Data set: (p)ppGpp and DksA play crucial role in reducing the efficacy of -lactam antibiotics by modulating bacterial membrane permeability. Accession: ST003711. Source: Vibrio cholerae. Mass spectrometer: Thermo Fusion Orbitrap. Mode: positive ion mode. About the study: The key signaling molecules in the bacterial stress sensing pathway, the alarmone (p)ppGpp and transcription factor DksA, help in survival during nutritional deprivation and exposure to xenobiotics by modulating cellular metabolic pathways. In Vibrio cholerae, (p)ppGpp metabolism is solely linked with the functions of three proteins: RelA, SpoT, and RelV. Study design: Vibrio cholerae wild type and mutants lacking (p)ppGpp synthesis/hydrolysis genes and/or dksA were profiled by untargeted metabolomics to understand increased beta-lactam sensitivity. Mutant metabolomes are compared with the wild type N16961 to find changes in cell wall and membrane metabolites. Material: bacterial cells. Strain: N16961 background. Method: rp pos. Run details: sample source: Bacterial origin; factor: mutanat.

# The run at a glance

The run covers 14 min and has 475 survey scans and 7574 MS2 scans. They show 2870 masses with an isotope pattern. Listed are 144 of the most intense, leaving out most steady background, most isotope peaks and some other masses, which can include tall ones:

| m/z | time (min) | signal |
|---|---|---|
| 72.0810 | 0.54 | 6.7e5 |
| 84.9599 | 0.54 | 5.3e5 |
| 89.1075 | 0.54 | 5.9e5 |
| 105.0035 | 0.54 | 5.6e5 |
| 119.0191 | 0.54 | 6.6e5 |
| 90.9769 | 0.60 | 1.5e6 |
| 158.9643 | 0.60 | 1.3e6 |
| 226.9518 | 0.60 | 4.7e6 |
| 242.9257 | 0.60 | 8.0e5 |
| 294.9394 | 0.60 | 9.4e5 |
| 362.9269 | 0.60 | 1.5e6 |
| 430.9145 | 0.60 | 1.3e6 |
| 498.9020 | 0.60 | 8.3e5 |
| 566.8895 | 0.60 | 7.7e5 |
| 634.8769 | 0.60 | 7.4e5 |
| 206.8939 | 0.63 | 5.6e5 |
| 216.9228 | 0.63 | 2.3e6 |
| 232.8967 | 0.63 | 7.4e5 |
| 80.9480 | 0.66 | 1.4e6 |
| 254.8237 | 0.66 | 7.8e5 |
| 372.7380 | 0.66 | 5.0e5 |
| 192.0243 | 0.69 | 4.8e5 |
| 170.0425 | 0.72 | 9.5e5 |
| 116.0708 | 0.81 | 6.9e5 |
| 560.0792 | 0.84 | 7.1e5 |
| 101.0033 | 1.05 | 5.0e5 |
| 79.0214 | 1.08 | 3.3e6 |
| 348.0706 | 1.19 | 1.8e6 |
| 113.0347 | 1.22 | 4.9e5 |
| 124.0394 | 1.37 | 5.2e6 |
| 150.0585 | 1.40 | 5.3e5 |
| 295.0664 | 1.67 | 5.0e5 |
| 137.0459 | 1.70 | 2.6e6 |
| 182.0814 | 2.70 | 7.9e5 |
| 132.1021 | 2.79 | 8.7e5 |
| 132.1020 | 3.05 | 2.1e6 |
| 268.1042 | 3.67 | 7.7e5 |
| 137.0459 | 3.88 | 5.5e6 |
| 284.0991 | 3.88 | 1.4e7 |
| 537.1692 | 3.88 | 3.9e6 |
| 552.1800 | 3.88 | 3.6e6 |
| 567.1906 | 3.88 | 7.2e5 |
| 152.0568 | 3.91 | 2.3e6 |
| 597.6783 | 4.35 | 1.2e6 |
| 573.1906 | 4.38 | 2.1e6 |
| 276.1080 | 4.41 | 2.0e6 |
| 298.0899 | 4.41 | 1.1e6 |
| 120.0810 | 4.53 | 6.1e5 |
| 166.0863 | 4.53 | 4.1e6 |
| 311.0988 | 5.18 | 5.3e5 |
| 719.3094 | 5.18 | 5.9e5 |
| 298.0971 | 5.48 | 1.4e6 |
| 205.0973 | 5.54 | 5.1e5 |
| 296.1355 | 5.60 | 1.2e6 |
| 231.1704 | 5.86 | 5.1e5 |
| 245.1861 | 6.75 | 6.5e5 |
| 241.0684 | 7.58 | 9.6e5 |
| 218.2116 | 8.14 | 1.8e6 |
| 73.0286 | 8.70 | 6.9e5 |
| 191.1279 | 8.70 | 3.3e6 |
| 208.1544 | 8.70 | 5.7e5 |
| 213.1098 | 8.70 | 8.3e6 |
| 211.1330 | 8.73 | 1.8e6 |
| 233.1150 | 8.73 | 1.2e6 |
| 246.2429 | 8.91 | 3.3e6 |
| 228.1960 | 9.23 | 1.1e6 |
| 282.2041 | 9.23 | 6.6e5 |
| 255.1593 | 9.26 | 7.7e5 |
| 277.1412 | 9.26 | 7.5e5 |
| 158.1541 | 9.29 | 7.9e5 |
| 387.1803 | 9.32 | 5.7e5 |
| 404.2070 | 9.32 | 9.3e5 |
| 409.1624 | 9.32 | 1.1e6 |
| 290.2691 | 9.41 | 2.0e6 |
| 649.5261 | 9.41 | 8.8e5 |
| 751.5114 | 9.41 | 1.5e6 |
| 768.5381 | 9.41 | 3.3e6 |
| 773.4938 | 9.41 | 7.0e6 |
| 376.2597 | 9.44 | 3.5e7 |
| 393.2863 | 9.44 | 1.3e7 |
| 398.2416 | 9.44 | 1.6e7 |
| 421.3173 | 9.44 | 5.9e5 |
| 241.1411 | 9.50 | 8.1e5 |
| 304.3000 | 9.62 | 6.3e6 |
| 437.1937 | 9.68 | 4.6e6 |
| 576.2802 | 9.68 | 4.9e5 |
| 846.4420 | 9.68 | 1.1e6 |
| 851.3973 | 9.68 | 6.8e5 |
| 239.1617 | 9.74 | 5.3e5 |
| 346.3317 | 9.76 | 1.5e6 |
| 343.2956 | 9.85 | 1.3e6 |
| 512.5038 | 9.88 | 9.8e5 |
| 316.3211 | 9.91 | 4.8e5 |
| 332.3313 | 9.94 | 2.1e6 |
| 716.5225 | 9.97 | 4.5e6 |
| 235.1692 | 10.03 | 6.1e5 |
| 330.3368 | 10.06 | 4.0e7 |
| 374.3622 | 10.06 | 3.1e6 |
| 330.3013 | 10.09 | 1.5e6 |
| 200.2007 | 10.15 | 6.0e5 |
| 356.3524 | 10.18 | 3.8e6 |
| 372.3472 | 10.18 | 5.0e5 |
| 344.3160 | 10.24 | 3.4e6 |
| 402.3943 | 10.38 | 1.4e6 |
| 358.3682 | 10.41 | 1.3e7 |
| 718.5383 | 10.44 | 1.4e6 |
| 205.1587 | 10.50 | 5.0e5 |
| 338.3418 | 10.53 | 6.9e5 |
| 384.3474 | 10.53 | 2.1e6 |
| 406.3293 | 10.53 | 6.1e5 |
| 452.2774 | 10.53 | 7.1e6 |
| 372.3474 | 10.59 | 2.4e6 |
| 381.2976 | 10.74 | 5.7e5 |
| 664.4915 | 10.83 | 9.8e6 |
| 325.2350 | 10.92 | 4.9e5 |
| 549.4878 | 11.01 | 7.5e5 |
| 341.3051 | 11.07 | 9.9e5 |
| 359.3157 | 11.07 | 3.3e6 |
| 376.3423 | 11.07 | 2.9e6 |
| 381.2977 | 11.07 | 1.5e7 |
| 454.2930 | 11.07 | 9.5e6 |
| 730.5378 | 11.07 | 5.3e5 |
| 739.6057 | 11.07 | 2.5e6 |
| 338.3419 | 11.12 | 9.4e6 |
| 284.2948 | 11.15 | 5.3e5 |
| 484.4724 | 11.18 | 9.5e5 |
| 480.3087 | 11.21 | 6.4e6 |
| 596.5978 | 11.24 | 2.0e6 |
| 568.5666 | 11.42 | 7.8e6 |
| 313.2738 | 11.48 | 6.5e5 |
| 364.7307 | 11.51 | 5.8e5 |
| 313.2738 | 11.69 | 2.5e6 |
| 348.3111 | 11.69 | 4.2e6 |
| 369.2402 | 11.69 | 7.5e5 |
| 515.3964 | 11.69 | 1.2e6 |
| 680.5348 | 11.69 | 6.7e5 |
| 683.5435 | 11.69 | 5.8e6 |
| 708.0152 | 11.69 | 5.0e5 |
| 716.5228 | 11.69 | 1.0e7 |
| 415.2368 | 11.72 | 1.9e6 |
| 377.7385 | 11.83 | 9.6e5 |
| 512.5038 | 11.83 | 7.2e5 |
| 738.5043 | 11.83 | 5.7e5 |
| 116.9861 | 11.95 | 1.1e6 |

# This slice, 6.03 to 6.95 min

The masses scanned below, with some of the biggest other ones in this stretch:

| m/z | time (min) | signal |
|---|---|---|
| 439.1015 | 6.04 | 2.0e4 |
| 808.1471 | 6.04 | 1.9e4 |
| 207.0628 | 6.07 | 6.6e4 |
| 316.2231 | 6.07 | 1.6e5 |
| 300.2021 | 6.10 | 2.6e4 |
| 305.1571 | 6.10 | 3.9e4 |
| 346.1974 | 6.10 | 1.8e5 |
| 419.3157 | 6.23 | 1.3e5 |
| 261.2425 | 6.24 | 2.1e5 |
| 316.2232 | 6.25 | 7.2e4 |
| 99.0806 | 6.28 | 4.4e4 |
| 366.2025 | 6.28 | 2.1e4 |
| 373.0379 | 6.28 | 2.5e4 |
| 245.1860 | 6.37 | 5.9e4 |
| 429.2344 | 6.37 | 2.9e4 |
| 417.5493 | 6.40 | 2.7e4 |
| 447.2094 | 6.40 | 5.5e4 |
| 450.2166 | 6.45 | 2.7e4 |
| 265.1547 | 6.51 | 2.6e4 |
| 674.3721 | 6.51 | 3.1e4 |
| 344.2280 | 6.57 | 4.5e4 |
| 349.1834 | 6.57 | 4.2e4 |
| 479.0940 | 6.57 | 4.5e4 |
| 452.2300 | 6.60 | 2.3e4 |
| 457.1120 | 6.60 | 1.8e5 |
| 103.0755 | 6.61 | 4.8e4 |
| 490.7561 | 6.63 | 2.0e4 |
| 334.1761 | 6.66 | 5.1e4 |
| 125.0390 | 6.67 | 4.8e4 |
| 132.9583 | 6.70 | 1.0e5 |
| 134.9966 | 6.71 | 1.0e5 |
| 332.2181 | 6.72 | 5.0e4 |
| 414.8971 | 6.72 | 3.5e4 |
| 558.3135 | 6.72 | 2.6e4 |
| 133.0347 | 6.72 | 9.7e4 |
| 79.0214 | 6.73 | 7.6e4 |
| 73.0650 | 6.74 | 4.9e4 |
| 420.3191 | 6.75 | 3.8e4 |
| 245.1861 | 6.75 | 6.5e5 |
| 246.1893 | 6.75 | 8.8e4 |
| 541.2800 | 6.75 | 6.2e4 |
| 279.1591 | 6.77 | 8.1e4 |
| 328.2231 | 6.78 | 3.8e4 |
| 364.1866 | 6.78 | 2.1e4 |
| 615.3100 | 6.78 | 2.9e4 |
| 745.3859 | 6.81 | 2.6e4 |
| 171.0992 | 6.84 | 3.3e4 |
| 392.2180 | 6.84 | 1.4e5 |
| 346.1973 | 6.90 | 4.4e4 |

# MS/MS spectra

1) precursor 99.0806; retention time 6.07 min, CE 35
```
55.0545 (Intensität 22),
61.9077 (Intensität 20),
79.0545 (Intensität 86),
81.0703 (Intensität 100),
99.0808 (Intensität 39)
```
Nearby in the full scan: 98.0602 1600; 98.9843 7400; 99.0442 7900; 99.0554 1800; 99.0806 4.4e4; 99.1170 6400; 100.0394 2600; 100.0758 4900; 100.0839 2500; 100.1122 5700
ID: The ion is C6H11O+. Possibly formed in the source.
Annotated peaks: 99.0808: precursor; 81.0703: C6H9+ loss of H2O; 55.0545: C4H7+ loss of C2H4O

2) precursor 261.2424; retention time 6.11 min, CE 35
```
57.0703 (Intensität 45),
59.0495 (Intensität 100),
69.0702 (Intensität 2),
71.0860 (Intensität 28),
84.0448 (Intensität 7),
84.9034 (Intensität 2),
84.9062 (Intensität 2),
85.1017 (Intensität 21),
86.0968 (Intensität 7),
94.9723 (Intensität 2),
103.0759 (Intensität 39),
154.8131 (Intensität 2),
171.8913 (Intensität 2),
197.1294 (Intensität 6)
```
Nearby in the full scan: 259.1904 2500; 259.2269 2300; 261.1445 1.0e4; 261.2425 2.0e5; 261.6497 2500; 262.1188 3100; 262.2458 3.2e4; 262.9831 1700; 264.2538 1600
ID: C15H33O3+; most likely C15H32O3 as [M+H]+. No structure assigned. Likely class: Organooxygen compounds.
Structure candidates for C15H32O3 [M+H]+, most likely first: 1-[2-(2-methoxyethoxy)ethoxy]decane, CCCCCCCCCCOCCOCCOC 0.45; not listed 0.55
Annotated peaks: 103.0759: C5H11O2+ loss of C10H22O; 85.1017: C6H13+ loss of C9H20O3; 71.0860: C5H11+ loss of C10H22O3; 59.0495: C3H7O+; 57.0703: C4H9+

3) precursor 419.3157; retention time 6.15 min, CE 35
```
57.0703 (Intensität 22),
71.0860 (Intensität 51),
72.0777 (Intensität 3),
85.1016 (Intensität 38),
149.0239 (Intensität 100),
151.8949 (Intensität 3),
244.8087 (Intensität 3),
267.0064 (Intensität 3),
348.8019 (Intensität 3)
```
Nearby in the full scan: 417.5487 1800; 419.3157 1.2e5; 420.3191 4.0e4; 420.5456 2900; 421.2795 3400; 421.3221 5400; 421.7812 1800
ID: Level 4: C26H42O4 | [M+H]+.
Annotated peaks: 149.0239: C8H5O3+; 85.1016: C6H13+; 71.0860: C5H11+; 57.0703: C4H9+

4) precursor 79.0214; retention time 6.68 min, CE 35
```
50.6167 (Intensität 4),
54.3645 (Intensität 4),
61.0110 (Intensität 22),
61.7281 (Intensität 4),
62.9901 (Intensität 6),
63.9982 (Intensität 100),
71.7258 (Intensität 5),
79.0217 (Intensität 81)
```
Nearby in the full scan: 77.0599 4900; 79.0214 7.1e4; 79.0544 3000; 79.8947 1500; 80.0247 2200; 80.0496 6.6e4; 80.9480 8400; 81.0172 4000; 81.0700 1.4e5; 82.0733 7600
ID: Dimethyl sulfoxide, C[S+](C)[O-]; C2H6OS, [M+H]+. No standard was run.
Structure candidates for C2H6OS [M+H]+, most likely first: Dimethyl sulfoxide, C[S+](C)[O-] 0.91; not listed 0.09
Annotated peaks: 79.0217: precursor; 62.9901: CH3OS+ loss of CH4; 61.0110: C2H5S+ loss of H2O

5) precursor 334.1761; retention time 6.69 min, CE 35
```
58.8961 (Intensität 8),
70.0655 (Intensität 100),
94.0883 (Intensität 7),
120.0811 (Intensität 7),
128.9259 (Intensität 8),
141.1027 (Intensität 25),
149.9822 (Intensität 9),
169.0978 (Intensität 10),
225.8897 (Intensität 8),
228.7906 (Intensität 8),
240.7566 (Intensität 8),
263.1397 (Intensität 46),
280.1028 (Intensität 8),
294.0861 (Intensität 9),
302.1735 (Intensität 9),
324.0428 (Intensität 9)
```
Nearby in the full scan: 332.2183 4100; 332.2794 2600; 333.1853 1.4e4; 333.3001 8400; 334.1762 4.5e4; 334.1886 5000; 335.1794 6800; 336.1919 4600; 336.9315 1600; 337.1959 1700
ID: Likely Ala-Pro-Phe, CC(N)C(=O)N1CCCC1C(=O)NC(Cc1ccccc1)C(=O)O or a close isomer (C17H23N3O4, [M+H]+).
Annotated peaks: 263.1397: C14H19N2O3+ loss of C3H5NO; 169.0978: C8H13N2O2+ loss of C9H11NO2; 141.1027: C7H13N2O+ loss of C10H11NO3; 120.0811: C8H10N+; 70.0655: C4H8N+

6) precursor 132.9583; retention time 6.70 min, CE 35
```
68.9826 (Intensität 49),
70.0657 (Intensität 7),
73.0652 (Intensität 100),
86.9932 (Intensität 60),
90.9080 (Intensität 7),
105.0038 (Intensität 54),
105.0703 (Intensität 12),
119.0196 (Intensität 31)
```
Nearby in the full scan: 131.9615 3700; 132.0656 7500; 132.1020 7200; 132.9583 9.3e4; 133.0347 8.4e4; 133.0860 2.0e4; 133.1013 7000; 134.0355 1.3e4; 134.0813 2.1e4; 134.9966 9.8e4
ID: No confident match or formula. The spectrum may be mixed.

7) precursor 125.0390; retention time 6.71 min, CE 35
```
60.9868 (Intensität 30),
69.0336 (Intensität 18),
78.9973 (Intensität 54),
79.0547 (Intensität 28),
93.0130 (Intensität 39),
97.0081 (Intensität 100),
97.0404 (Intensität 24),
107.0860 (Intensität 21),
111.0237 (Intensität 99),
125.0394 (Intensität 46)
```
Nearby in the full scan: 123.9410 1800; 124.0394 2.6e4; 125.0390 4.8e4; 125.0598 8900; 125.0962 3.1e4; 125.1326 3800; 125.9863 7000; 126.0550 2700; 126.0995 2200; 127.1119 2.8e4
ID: Reads as aluminium adduct ion (AlC2H10O4+).

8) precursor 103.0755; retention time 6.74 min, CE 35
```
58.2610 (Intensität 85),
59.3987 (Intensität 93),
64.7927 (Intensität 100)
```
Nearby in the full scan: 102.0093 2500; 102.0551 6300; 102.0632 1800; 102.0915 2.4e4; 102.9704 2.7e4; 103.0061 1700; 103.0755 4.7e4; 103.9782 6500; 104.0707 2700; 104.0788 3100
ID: Best ion formula, uncertain: C5H11O2+. A better scan would help confirm this. Much of the strong signal is not assigned to this ion.

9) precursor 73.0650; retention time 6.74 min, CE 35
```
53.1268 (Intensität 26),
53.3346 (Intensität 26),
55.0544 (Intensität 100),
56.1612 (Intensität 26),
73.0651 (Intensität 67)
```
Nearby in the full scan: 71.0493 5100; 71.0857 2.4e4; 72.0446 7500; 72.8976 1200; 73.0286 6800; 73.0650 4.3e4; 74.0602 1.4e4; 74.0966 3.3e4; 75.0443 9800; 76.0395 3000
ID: The ion is C4H9O+. A better scan would help confirm this.
Structure candidates for C4H8O [M+H]+, most likely first: 2-methylpropanal, CC(C)C=O 0.13; Butanone, CCC(C)=O 0.07; Butanal, CCCC=O 0.03; not listed 0.77
Annotated peaks: 73.0651: precursor; 55.0544: C4H7+ loss of H2O

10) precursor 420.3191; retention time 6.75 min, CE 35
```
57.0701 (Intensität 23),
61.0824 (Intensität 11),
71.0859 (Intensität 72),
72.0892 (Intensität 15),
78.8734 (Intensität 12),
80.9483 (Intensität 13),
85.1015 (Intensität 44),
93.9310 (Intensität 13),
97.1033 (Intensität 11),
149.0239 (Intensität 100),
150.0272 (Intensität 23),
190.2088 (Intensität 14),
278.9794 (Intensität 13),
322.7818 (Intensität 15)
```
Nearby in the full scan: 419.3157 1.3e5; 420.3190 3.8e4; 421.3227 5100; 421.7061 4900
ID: Tentatively Diisononyl phthalate, CC(C)CCCCCCOC(=O)c1ccccc1C(=O)OCCCCCCC(C)C or a related isomer (C26H42O4, [M+H]+). Likely class: Benzene and substituted derivatives. The selected precursor is its M+1 isotope peak.

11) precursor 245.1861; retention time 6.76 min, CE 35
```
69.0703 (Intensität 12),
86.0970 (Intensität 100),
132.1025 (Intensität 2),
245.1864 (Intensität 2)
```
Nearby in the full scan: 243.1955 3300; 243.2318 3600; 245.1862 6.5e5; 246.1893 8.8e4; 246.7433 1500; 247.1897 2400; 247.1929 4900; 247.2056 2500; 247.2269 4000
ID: C12H25N2O3+; most likely C12H24N2O3 as [M+H]+. No structure assigned. Likely class: Carboxylic acids and derivatives.
Structure candidates for C12H24N2O3 [M+H]+, most likely first: Isoleucylisoleucine, CCC(C)C(N)C(=O)NC(C(=O)O)C(C)CC 0.06; Leucylleucine, CC(C)CC(N)C(=O)NC(CC(C)C)C(=O)O 0.05; H-Leu-Ile-OH, CCC(C)C(NC(=O)C(N)CC(C)C)C(=O)O 0.05; H-Ile-Leu-OH, CCC(C)C(N)C(=O)NC(CC(C)C)C(=O)O 0.04; not listed 0.80
Annotated peaks: 245.1864: precursor; 86.0970: C5H12N+ loss of C7H13NO3; 69.0703: C5H9+ loss of C7H16N2O3

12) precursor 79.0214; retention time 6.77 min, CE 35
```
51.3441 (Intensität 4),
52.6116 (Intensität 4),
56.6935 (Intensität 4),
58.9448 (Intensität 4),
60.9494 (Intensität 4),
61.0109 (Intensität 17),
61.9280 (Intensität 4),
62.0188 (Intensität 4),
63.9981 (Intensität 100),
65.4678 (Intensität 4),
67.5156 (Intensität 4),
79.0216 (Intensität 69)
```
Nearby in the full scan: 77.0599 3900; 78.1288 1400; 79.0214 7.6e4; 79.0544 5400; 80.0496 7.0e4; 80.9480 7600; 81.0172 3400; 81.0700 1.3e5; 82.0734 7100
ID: Likely Dimethyl sulfoxide, C[S+](C)[O-] or a close isomer (C2H6OS, [M+H]+). Likely class: Sulfoxides.
Structure candidates for C2H6OS [M+H]+, most likely first: Dimethyl sulfoxide, C[S+](C)[O-] 0.44; 2-Mercaptoethanol, OCCS 0.04; not listed 0.52
Annotated peaks: 79.0216: precursor; 61.0109: C2H5S+ loss of H2O

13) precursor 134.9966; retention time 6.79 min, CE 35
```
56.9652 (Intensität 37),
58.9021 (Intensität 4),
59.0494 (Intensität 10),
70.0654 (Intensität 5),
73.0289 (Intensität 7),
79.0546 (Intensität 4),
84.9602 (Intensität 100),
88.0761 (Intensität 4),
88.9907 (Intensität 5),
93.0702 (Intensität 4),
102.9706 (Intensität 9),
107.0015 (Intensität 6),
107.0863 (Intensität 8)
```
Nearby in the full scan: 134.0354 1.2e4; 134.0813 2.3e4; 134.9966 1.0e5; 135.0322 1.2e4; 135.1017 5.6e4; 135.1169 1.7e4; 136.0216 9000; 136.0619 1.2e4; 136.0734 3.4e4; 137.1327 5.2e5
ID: Reads as calcium adduct ion (CaC2H7O4+). The spectrum may be mixed.

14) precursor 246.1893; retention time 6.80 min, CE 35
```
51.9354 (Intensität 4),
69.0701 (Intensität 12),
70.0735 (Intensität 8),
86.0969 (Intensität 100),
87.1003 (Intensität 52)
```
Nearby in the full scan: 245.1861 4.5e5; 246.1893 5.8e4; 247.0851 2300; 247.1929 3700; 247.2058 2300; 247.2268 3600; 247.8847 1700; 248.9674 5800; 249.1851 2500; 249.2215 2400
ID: C12H25N2O3+; most likely C12H24N2O3 as [M+H]+. No structure assigned. Likely class: Carboxylic acids and derivatives. The selected precursor is its M+1 isotope peak.

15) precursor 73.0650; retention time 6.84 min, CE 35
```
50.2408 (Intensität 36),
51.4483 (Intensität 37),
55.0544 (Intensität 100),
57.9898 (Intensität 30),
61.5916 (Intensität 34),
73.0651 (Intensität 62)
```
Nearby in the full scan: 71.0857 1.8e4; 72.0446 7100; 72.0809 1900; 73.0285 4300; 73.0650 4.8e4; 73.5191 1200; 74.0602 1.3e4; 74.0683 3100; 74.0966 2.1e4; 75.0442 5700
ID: The ion is C4H9O+.

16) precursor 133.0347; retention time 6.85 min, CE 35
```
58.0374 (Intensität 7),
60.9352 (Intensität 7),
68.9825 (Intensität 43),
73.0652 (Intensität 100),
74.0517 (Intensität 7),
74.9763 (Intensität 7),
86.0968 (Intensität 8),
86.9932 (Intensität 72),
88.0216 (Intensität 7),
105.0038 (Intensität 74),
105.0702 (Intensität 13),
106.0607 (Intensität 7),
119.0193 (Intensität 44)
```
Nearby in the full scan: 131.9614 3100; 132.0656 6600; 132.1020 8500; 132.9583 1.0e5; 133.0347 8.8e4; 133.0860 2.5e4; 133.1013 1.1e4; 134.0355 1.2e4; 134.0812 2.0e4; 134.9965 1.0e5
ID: Reads as magnesium adduct ion (MgC3H9O4+). The spectrum may be mixed.

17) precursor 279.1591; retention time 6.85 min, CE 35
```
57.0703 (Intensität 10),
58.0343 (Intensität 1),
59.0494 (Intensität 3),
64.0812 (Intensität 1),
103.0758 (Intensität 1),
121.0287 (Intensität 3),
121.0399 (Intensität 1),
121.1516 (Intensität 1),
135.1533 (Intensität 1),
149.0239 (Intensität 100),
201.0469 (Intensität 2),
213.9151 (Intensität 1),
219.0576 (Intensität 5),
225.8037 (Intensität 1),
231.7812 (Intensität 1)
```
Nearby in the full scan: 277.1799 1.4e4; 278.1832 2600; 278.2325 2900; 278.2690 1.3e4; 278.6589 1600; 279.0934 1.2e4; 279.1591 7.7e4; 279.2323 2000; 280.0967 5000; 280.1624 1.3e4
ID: Likely Dibutyl phthalate, CCCCOC(=O)c1ccccc1C(=O)OCCCC or a close isomer (C16H22O4, [M+H]+). Likely class: Benzene and substituted derivatives.
Annotated peaks: 149.0239: C8H5O3+ loss of C8H18O; 57.0703: C4H9+

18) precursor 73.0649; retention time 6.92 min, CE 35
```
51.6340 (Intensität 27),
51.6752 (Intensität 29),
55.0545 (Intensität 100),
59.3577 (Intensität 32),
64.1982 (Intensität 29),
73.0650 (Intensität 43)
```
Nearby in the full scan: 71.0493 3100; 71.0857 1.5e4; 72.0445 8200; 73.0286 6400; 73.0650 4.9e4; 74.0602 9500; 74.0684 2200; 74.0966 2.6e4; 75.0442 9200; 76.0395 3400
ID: The ion is C4H9O+. A better scan would help confirm this.

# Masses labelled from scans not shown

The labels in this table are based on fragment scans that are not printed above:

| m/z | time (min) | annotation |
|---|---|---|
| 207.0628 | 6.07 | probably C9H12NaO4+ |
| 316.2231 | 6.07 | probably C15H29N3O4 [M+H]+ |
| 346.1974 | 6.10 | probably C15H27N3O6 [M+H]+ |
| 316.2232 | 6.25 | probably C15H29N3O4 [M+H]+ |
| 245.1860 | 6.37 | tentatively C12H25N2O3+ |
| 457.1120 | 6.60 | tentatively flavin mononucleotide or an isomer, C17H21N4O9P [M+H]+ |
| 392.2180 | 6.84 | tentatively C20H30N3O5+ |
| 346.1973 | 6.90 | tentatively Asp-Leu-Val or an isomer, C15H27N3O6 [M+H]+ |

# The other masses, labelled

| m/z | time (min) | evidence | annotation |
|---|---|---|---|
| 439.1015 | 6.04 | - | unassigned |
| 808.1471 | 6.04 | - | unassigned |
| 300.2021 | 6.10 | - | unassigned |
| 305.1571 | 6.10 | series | probably a PEG-type polymer or detergent, one of a series with steps of C2H4O |
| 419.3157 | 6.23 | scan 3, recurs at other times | probably C26H42O4 [M+H]+ (perhaps background, or a peak's tail) |
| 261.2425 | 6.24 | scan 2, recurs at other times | probably C15H32O3 [M+H]+ (perhaps background, or a peak's tail) |
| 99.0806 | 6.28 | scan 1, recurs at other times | C6H11O+ (perhaps background, or a peak's tail) |
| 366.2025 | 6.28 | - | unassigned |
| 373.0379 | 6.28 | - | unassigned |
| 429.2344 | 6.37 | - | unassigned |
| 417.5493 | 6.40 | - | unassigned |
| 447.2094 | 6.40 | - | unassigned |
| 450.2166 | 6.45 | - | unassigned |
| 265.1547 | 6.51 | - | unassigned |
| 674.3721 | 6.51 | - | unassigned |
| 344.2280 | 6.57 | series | probably a PEG-type polymer or detergent, one of a series with steps of C2H4O |
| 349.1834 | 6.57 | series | probably a PEG-type polymer or detergent, one of a series with steps of C2H4O |
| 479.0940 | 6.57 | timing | probably [M+Na]+ of the molecule that gives 457.1120 (tentatively flavin mononucleotide or an isomer) |
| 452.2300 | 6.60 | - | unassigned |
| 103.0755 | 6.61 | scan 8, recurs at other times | tentatively C5H11O2+ (the spectrum may be mixed) (perhaps background, or a peak's tail) |
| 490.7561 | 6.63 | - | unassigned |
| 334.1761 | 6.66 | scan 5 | likely Ala-Pro-Phe or an isomer, C17H23N3O4 [M+H]+ |
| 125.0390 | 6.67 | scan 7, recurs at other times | probably an aluminium adduct ion (perhaps background, or a peak's tail) |
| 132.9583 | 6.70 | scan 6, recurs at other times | unassigned (perhaps background, or a peak's tail) |
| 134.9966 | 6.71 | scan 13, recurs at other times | probably a calcium adduct ion (perhaps background, or a peak's tail) |
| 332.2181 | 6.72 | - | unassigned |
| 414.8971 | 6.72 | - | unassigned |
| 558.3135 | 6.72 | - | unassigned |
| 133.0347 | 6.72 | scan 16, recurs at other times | probably a magnesium adduct ion (perhaps background, or a peak's tail) |
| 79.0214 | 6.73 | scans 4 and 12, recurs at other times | Dimethyl sulfoxide, C2H6OS [M+H]+, usually a lab contaminant (perhaps background, or a peak's tail) |
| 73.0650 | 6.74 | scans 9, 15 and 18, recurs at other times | probably C4H9O+ (perhaps background, or a peak's tail) |
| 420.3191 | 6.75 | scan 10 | perhaps an isotope peak of C26H43O4+ |
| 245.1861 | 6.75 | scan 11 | probably C12H24N2O3 [M+H]+ |
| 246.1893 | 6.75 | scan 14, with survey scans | probably an isotope peak of 245.1861 |
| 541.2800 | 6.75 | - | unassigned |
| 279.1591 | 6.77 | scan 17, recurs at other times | likely Dibutyl phthalate or an isomer, C16H22O4 [M+H]+, usually a lab contaminant (perhaps background, or a peak's tail) |
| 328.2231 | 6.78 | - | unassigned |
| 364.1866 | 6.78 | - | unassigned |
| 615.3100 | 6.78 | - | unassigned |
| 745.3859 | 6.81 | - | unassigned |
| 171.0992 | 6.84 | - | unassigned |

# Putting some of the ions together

- At 6.60 min, 2 masses probably come from one molecule, tentatively flavin mononucleotide or an isomer (C17H21N4O9P): 457.1120 [M+H]+ and 479.0940 [M+Na]+.